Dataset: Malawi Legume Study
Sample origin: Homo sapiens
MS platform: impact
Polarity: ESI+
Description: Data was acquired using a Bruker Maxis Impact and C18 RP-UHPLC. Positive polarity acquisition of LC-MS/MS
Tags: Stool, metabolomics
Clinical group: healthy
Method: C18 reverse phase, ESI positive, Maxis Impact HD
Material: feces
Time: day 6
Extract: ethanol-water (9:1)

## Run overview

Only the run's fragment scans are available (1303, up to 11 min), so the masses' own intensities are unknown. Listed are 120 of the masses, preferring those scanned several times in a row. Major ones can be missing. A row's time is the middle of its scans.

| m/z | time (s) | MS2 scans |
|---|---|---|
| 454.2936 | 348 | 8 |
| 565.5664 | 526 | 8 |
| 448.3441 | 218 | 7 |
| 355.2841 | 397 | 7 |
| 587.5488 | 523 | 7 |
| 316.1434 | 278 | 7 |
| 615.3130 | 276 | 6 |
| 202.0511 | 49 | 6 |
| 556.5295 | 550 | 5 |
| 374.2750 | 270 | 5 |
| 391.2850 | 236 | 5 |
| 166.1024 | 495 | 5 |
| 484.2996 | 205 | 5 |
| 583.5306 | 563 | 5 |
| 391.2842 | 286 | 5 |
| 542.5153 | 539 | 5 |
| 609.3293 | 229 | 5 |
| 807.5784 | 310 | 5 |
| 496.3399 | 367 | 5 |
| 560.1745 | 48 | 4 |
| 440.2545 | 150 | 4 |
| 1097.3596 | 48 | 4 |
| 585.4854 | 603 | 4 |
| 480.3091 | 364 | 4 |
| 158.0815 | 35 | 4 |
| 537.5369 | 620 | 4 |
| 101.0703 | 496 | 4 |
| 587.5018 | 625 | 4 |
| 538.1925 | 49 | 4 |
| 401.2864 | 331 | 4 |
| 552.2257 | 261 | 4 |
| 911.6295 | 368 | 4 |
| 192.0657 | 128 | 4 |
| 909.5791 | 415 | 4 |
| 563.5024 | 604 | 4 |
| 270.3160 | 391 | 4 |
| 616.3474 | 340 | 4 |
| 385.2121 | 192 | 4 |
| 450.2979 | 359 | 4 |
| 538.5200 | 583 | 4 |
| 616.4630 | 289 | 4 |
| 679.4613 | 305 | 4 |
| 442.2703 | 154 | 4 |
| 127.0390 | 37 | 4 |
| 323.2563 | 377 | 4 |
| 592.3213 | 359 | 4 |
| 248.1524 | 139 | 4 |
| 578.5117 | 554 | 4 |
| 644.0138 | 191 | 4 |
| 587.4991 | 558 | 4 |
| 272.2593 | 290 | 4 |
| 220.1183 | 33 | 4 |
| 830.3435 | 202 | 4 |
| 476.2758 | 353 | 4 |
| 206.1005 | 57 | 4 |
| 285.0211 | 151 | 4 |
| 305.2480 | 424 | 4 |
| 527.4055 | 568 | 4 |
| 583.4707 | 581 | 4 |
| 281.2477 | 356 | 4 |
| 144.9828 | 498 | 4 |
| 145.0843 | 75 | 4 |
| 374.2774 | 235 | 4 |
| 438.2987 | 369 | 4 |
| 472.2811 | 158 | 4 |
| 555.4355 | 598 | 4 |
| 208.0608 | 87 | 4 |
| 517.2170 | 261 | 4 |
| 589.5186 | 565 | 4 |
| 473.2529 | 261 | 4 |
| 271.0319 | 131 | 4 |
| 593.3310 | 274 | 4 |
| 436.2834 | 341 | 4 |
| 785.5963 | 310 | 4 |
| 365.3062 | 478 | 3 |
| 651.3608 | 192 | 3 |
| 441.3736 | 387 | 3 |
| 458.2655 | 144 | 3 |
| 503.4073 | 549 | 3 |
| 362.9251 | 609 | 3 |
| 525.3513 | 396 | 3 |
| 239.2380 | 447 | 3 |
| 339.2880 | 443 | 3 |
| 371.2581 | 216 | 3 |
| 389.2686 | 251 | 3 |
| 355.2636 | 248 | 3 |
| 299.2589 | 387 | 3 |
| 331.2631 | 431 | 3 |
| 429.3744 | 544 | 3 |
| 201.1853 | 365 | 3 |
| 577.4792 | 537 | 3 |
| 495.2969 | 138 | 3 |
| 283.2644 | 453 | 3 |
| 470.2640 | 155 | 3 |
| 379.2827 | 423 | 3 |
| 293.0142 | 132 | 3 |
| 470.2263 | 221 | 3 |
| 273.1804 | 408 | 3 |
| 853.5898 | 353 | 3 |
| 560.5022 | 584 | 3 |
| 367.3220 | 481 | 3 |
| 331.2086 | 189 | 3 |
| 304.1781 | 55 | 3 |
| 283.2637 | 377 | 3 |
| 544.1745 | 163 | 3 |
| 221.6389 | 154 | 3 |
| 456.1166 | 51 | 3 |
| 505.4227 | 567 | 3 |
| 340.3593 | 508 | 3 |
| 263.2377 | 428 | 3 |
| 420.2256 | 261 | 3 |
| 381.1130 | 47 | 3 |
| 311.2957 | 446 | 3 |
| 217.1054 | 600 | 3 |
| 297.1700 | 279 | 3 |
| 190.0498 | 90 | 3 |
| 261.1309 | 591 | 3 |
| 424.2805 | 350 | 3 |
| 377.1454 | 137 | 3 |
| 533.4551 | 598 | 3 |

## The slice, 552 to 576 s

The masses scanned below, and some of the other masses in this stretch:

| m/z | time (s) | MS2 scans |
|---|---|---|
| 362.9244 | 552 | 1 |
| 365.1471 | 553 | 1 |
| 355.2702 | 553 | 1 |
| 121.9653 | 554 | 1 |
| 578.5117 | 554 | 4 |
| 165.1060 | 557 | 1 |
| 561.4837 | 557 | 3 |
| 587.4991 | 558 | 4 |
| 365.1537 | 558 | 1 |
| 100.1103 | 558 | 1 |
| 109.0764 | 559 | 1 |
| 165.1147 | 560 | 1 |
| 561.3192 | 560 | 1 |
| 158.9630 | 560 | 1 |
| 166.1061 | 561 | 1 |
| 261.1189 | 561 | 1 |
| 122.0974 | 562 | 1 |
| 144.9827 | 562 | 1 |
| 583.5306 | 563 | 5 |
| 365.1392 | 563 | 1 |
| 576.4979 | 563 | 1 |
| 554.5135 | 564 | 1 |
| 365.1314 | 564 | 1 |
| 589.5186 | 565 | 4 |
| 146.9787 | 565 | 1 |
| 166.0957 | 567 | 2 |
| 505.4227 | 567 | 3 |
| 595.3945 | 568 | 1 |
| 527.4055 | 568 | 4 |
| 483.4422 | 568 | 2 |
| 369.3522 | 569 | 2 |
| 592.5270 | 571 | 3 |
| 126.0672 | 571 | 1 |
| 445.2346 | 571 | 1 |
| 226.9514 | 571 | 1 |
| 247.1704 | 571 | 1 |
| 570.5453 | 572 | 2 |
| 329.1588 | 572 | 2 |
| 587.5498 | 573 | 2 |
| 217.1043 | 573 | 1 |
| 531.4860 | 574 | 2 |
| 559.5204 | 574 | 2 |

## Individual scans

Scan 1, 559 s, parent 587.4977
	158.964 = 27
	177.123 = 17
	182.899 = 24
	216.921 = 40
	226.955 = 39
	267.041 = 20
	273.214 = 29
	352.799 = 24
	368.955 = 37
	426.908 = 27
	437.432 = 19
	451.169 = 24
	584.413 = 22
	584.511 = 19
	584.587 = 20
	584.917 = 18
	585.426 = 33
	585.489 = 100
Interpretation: Ion formula probably C36H68NaO4+. A better scan would help confirm this.

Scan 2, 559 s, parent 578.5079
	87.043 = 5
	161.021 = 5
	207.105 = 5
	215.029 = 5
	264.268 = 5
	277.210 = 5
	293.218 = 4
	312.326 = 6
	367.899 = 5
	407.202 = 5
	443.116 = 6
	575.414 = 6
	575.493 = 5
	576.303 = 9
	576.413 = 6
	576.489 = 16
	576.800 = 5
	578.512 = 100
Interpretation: The ion is C34H69NNaO4+. This ion alone may not settle the call.

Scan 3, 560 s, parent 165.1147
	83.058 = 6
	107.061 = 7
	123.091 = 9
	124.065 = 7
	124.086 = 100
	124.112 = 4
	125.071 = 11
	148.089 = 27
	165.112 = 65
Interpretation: The ion is C8H13N4+. A better scan would help confirm this. Confidence 0.97.
Assigned peaks: 165.112 C8H13N4+ (precursor); 124.086 C6H10N3+ (C2H3N lost); 123.091 C7H11N2+ (CH2N2 lost); 107.061 C6H7N2+ (C2H6N2 lost)

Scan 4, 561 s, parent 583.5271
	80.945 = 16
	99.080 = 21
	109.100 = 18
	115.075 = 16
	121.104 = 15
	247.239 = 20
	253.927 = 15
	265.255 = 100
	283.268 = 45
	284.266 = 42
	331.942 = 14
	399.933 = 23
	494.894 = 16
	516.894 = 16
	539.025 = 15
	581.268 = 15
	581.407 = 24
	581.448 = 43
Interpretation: Ion formula probably C36H71O5+. A better scan would help confirm this.

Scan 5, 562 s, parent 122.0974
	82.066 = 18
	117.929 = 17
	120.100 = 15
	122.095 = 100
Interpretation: The ion is C8H12N+. A better scan would help confirm this.

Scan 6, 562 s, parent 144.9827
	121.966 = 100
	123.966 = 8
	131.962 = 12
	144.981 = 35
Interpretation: Reads as inorganic or metal-containing ion. Confidence 0.80.

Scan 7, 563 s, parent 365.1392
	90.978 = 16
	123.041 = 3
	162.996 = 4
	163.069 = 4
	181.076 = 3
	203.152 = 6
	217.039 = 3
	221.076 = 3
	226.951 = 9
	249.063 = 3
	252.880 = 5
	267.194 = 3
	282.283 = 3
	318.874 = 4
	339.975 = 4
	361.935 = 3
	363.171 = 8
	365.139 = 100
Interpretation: Ion formula probably C20H22NaO5+. A better scan would help confirm this.

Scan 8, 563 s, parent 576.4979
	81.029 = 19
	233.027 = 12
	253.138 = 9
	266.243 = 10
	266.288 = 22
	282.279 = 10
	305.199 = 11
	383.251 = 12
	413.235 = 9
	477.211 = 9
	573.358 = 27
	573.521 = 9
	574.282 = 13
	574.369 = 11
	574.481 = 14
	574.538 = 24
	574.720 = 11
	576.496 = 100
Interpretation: The ion is C34H67NNaO4+. This ion alone may not settle the call.

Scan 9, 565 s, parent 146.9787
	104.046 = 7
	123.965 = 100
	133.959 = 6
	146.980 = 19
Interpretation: Reads as inorganic or metal-containing ion. Confidence 0.80.

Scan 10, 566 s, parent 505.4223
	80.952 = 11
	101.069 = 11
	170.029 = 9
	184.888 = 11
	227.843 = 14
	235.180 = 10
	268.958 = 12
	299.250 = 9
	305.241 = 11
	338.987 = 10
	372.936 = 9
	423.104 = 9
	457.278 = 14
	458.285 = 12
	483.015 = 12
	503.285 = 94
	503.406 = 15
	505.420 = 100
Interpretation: Ion formula probably C30H58NaO4+. This ion alone may not settle the call.

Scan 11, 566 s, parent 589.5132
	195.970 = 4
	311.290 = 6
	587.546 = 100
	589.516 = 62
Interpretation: Ion formula probably C36H70NaO4+. This ion alone may not settle the call. Much of the strong signal is not assigned to this ion.

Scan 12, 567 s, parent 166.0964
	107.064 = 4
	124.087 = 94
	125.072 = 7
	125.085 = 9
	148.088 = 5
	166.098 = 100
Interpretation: Likely formula C8H11N3O ([M+H]+, ion C8H12N3O+). Confidence 0.88.
Assigned peaks: 148.088 C8H10N3+ (H2O lost); 125.072 C6H9N2O+ (C2H3N lost); 124.087 C6H10N3+ (C2H2O lost)
Possible structures for C8H11N3O [M+H]+ (probability): CC(=O)Nc1ccc(C)c(N)n1 (in silico) 8%; CC(=O)Nc1cc(C)cc(N)n1 (in silico) 4%; CC(=O)Nc1nc(N)ccc1C (in silico) 3%; something else 85%

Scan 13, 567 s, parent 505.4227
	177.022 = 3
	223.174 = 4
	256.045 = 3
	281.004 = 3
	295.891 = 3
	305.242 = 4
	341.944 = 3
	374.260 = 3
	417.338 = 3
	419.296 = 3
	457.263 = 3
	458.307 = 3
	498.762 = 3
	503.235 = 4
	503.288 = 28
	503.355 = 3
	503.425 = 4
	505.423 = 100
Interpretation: Ion formula probably C30H58NaO4+. This ion alone may not settle the call.

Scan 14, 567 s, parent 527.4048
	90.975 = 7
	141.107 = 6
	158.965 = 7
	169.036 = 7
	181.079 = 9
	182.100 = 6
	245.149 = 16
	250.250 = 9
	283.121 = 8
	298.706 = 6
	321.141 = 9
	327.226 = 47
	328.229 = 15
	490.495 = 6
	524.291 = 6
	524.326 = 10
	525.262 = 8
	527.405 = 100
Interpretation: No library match. No formula scored well.

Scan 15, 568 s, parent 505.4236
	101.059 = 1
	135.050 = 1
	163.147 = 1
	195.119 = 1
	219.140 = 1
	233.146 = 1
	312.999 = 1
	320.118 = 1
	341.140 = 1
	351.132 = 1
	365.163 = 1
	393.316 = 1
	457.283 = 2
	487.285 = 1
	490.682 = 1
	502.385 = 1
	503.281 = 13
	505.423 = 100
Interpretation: The ion is C30H58NaO4+. This ion alone may not settle the call.

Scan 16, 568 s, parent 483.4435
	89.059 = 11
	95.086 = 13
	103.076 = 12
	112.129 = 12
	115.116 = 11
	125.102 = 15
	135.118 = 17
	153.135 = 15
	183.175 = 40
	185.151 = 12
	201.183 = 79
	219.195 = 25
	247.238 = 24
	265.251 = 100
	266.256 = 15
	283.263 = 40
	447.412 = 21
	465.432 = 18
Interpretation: Ion formula probably C30H59O4+. Confidence 0.55. Class: Fatty Acyls.
Assigned peaks: 465.432 C30H57O3+ (H2O lost); 283.263 C18H35O2+; 265.251 C18H33O+; 219.195 C12H27O3+; 201.183 C12H25O2+; 183.175 C12H23O+; 135.118 C10H15+; 103.076 C5H11O2+; 95.086 C7H11+
Possible structures for C30H58O4 [M+H]+ (probability): FAHFA 30:0, CCCCCCCCCCCC(=O)OC(CCCCCCCCC)CCCCCCCC(=O)O 10%; 8-dodecanoyloxyoctadecanoic acid, CCCCCCCCCCCC(=O)OC(CCCCCCCCCC)CCCCCCC(=O)O 8%; 12-dodecanoyloxyoctadecanoic acid, CCCCCCCCCCCC(=O)OC(CCCCCC)CCCCCCCCCCC(=O)O 7%; 14-dodecanoyloxyoctadecanoic acid, CCCCCCCCCCCC(=O)OC(CCCC)CCCCCCCCCCCCC(=O)O 5%; 10-dodecanoyloxyoctadecanoic acid, CCCCCCCCCCCC(=O)OC(CCCCCCCC)CCCCCCCCC(=O)O 5%; something else 65%

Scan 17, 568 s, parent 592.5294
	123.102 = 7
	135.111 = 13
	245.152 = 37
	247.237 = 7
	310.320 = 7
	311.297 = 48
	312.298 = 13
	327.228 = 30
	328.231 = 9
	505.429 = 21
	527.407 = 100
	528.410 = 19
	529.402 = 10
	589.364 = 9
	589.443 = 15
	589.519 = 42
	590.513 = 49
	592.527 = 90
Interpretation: Ion formula probably C37H70NO4+. A better scan would help confirm this.

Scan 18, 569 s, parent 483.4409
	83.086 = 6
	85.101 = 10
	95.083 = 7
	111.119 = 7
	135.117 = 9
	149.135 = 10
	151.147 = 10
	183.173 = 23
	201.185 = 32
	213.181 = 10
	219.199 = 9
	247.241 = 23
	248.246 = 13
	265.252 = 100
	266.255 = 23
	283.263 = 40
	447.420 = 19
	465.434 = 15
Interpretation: [M+H]+ of C30H58O4; a weak lead is 12-dodecanoyloxyoctadecanoic acid, CCCCCCCCCCCC(=O)OC(CCCCCC)CCCCCCCCCCC(=O)O or something close to it. Confidence 0.52. Class: Fatty Acyls.
Assigned peaks: 465.434 C30H57O3+ (H2O lost); 447.420 C30H55O2+ (2 H2O lost); 283.263 C18H35O2+; 265.252 C18H33O+; 247.241 C18H31+; 201.185 C12H25O2+; 183.173 C12H23O+; 151.147 C11H19+; 135.117 C10H15+; 85.101 C6H13+; 83.086 C6H11+
Possible structures for C30H58O4 [M+H]+ (probability): FAHFA 30:0, CCCCCCCCCCCC(=O)OC(CCCCCCCCC)CCCCCCCC(=O)O 10%; 12-dodecanoyloxyoctadecanoic acid, CCCCCCCCCCCC(=O)OC(CCCCCC)CCCCCCCCCCC(=O)O 10%; 10-dodecanoyloxyoctadecanoic acid, CCCCCCCCCCCC(=O)OC(CCCCCCCC)CCCCCCCCC(=O)O 4%; something else 76%

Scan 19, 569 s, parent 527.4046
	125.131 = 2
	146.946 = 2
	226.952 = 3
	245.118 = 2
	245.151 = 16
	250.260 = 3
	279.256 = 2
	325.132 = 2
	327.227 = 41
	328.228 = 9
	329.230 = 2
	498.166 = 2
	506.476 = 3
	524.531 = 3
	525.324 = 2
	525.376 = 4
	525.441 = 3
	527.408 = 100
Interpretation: Comes out with scan 18, and the two masses fit one molecule, C30H58O4, as [M+H]+ there and [M+2Na-H]+ here. From this scan alone: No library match. Candidate ion formulas, none certain: C29H55N2O6+ 0.12.

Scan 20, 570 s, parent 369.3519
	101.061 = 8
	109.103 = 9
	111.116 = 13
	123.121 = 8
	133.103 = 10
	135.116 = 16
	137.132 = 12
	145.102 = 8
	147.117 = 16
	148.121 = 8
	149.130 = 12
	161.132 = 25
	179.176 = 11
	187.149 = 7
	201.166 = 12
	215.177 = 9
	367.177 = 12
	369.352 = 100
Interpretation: The ion is C27H45+.

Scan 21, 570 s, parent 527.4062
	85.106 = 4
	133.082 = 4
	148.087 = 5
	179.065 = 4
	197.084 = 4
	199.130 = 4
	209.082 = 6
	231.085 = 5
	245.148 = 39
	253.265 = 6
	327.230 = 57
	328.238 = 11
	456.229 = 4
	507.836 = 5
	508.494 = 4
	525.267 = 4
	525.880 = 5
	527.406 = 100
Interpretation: Appears at about the same time as scan 18, and the two masses fit one molecule, C30H58O4, as [M+H]+ there and [M+2Na-H]+ here. Going by this scan only: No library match. Candidate ion formulas, none certain: C29H55N2O6+ 0.16.

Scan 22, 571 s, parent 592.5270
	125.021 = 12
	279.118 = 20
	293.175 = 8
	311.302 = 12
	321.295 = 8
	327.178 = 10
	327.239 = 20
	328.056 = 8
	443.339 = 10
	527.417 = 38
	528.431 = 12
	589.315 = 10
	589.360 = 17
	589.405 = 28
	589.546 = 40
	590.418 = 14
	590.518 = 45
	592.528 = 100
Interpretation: Ion formula probably C37H70NO4+. A better scan would help confirm this.

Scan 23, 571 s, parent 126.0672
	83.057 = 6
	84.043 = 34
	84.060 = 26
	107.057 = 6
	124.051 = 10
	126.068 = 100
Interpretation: [M+H]+ of C5H7N3O; best candidate, uncertain: 2-amino-4-hydroxy-6-methylpyrimidine, Cc1cc(O)nc(N)n1.

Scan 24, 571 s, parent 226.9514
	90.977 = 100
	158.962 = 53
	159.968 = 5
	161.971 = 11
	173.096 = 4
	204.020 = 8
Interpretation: Reads as salt cluster ion. Confidence 0.97.

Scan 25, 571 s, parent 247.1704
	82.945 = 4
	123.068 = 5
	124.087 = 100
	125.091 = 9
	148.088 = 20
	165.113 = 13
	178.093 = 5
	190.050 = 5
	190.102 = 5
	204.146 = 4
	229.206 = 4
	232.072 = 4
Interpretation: Ion formula probably C16H23O2+. A better scan would help confirm this. Confidence 0.73.

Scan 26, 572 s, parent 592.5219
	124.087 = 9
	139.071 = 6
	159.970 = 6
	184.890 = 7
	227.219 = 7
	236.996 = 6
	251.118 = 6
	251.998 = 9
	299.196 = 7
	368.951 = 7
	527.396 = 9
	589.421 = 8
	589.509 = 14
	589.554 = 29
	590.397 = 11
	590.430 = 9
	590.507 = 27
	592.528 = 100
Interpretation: Ion formula probably C35H71NNaO4+. This ion alone may not settle the call.

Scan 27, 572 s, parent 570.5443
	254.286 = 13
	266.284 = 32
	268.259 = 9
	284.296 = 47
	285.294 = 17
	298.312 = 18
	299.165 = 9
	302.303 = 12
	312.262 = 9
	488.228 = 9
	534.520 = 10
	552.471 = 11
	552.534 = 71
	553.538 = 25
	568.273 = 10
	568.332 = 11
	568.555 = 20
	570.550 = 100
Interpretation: Likely the lipid Cer 35:0;O3 (C35H71NO4, [M+H]+). Confidence 0.74.
Assigned peaks: 570.550 C35H72NO4+ (precursor); 552.534 C35H70NO3+ (H2O lost); 534.520 C35H68NO2+ (2 H2O lost); 302.303 C18H40NO2+; 298.312 C19H40NO+; 284.296 C18H38NO+; 266.284 C18H36N+; 254.286 C17H36N+

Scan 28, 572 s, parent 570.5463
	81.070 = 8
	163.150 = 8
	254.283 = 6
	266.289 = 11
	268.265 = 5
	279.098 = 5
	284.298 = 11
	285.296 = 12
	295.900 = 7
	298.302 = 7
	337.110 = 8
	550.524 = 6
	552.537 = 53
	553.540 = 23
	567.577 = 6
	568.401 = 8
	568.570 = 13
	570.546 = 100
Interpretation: Likely formula C35H71NO4 ([M+H]+, ion C35H72NO4+). Confidence 0.76. Class: Sphingolipids.
Assigned peaks: 570.546 C35H72NO4+ (precursor); 552.537 C35H70NO3+ (H2O lost); 284.298 C18H38NO+; 268.265 C17H34NO+; 254.283 C17H36N+; 81.070 C6H9+

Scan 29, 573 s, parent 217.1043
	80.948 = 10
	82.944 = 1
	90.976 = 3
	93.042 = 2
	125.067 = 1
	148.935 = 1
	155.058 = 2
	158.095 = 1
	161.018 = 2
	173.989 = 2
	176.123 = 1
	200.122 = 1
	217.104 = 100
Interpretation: Reads as inorganic or metal-containing ion. Confidence 0.80.

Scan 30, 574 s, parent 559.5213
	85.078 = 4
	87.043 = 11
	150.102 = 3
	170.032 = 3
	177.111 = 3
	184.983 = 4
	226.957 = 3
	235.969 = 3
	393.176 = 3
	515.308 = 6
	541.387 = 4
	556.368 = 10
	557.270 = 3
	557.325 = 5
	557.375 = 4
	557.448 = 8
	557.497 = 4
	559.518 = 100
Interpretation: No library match. No formula scored well. By mass alone: 87.043 C4H7O2+, 85.078 C4H9N2+.

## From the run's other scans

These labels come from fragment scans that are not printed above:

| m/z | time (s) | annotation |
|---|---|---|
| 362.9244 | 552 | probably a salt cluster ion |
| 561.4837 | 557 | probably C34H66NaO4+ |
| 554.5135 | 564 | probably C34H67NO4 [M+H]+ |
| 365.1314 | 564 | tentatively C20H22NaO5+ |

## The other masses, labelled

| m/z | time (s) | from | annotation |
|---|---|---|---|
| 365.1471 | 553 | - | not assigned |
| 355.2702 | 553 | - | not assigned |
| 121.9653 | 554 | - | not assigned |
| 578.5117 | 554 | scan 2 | probably C34H69NNaO4+ |
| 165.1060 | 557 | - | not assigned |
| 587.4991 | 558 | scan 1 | tentatively C36H68NaO4+ |
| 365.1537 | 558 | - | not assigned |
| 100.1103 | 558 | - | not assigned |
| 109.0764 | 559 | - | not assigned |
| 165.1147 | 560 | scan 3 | probably C8H13N4+ |
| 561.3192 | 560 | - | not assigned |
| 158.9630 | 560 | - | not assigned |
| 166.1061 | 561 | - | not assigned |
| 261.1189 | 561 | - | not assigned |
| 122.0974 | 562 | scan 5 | probably C8H12N+ |
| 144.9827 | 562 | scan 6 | probably an inorganic or metal-containing ion |
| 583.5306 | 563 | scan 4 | tentatively C36H71O5+ |
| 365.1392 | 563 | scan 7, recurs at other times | tentatively C20H22NaO5+ (perhaps background, or a peak's tail) |
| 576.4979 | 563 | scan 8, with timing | probably [M+Na]+ of the molecule that gives 554.5135 (C34H67NO4) |
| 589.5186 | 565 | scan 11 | tentatively C36H70NaO4+ (the spectrum may be mixed) |
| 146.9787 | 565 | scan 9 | probably an inorganic or metal-containing ion |
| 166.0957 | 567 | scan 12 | probably C8H11N3O [M+H]+ |
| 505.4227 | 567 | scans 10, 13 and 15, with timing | probably [M+Na]+ of the molecule that gives 483.4422 (tentatively 12-dodecanoyloxyoctadecanoic acid or an isomer) |
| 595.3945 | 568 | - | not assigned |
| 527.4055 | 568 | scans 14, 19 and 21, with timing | probably [M+2Na-H]+ of the molecule that gives 483.4422 (tentatively 12-dodecanoyloxyoctadecanoic acid or an isomer) |
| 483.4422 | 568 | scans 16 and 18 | tentatively 12-dodecanoyloxyoctadecanoic acid or an isomer, C30H58O4 [M+H]+ |
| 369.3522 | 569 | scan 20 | probably C27H45+ |
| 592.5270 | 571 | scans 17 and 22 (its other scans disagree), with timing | tentatively C37H70NO4+, though it may just be [M+Na]+ of the molecule that gives 570.5453 (likely Cer 35:0;O3) |
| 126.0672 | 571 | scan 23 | tentatively 2-amino-4-hydroxy-6-methylpyrimidine, C5H7N3O [M+H]+ |
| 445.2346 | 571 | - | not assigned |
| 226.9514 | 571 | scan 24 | probably a salt cluster ion |
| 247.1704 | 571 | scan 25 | tentatively C16H23O2+ |
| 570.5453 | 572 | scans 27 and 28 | likely Cer 35:0;O3, C35H71NO4 [M+H]+ |
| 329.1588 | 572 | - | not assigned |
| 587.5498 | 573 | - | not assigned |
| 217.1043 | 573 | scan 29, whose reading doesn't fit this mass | not assigned |
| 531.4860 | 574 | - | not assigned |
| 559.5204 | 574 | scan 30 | not assigned |

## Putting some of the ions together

- At 564 s, 2 masses probably come from one molecule, C34H67NO4: 554.5135 [M+H]+ and 576.4979 [M+Na]+.
- At 568 s, 3 masses probably come from one molecule, tentatively 12-dodecanoyloxyoctadecanoic acid or an isomer (C30H58O4): 483.4422 [M+H]+, 505.4227 [M+Na]+ and 527.4055 [M+2Na-H]+.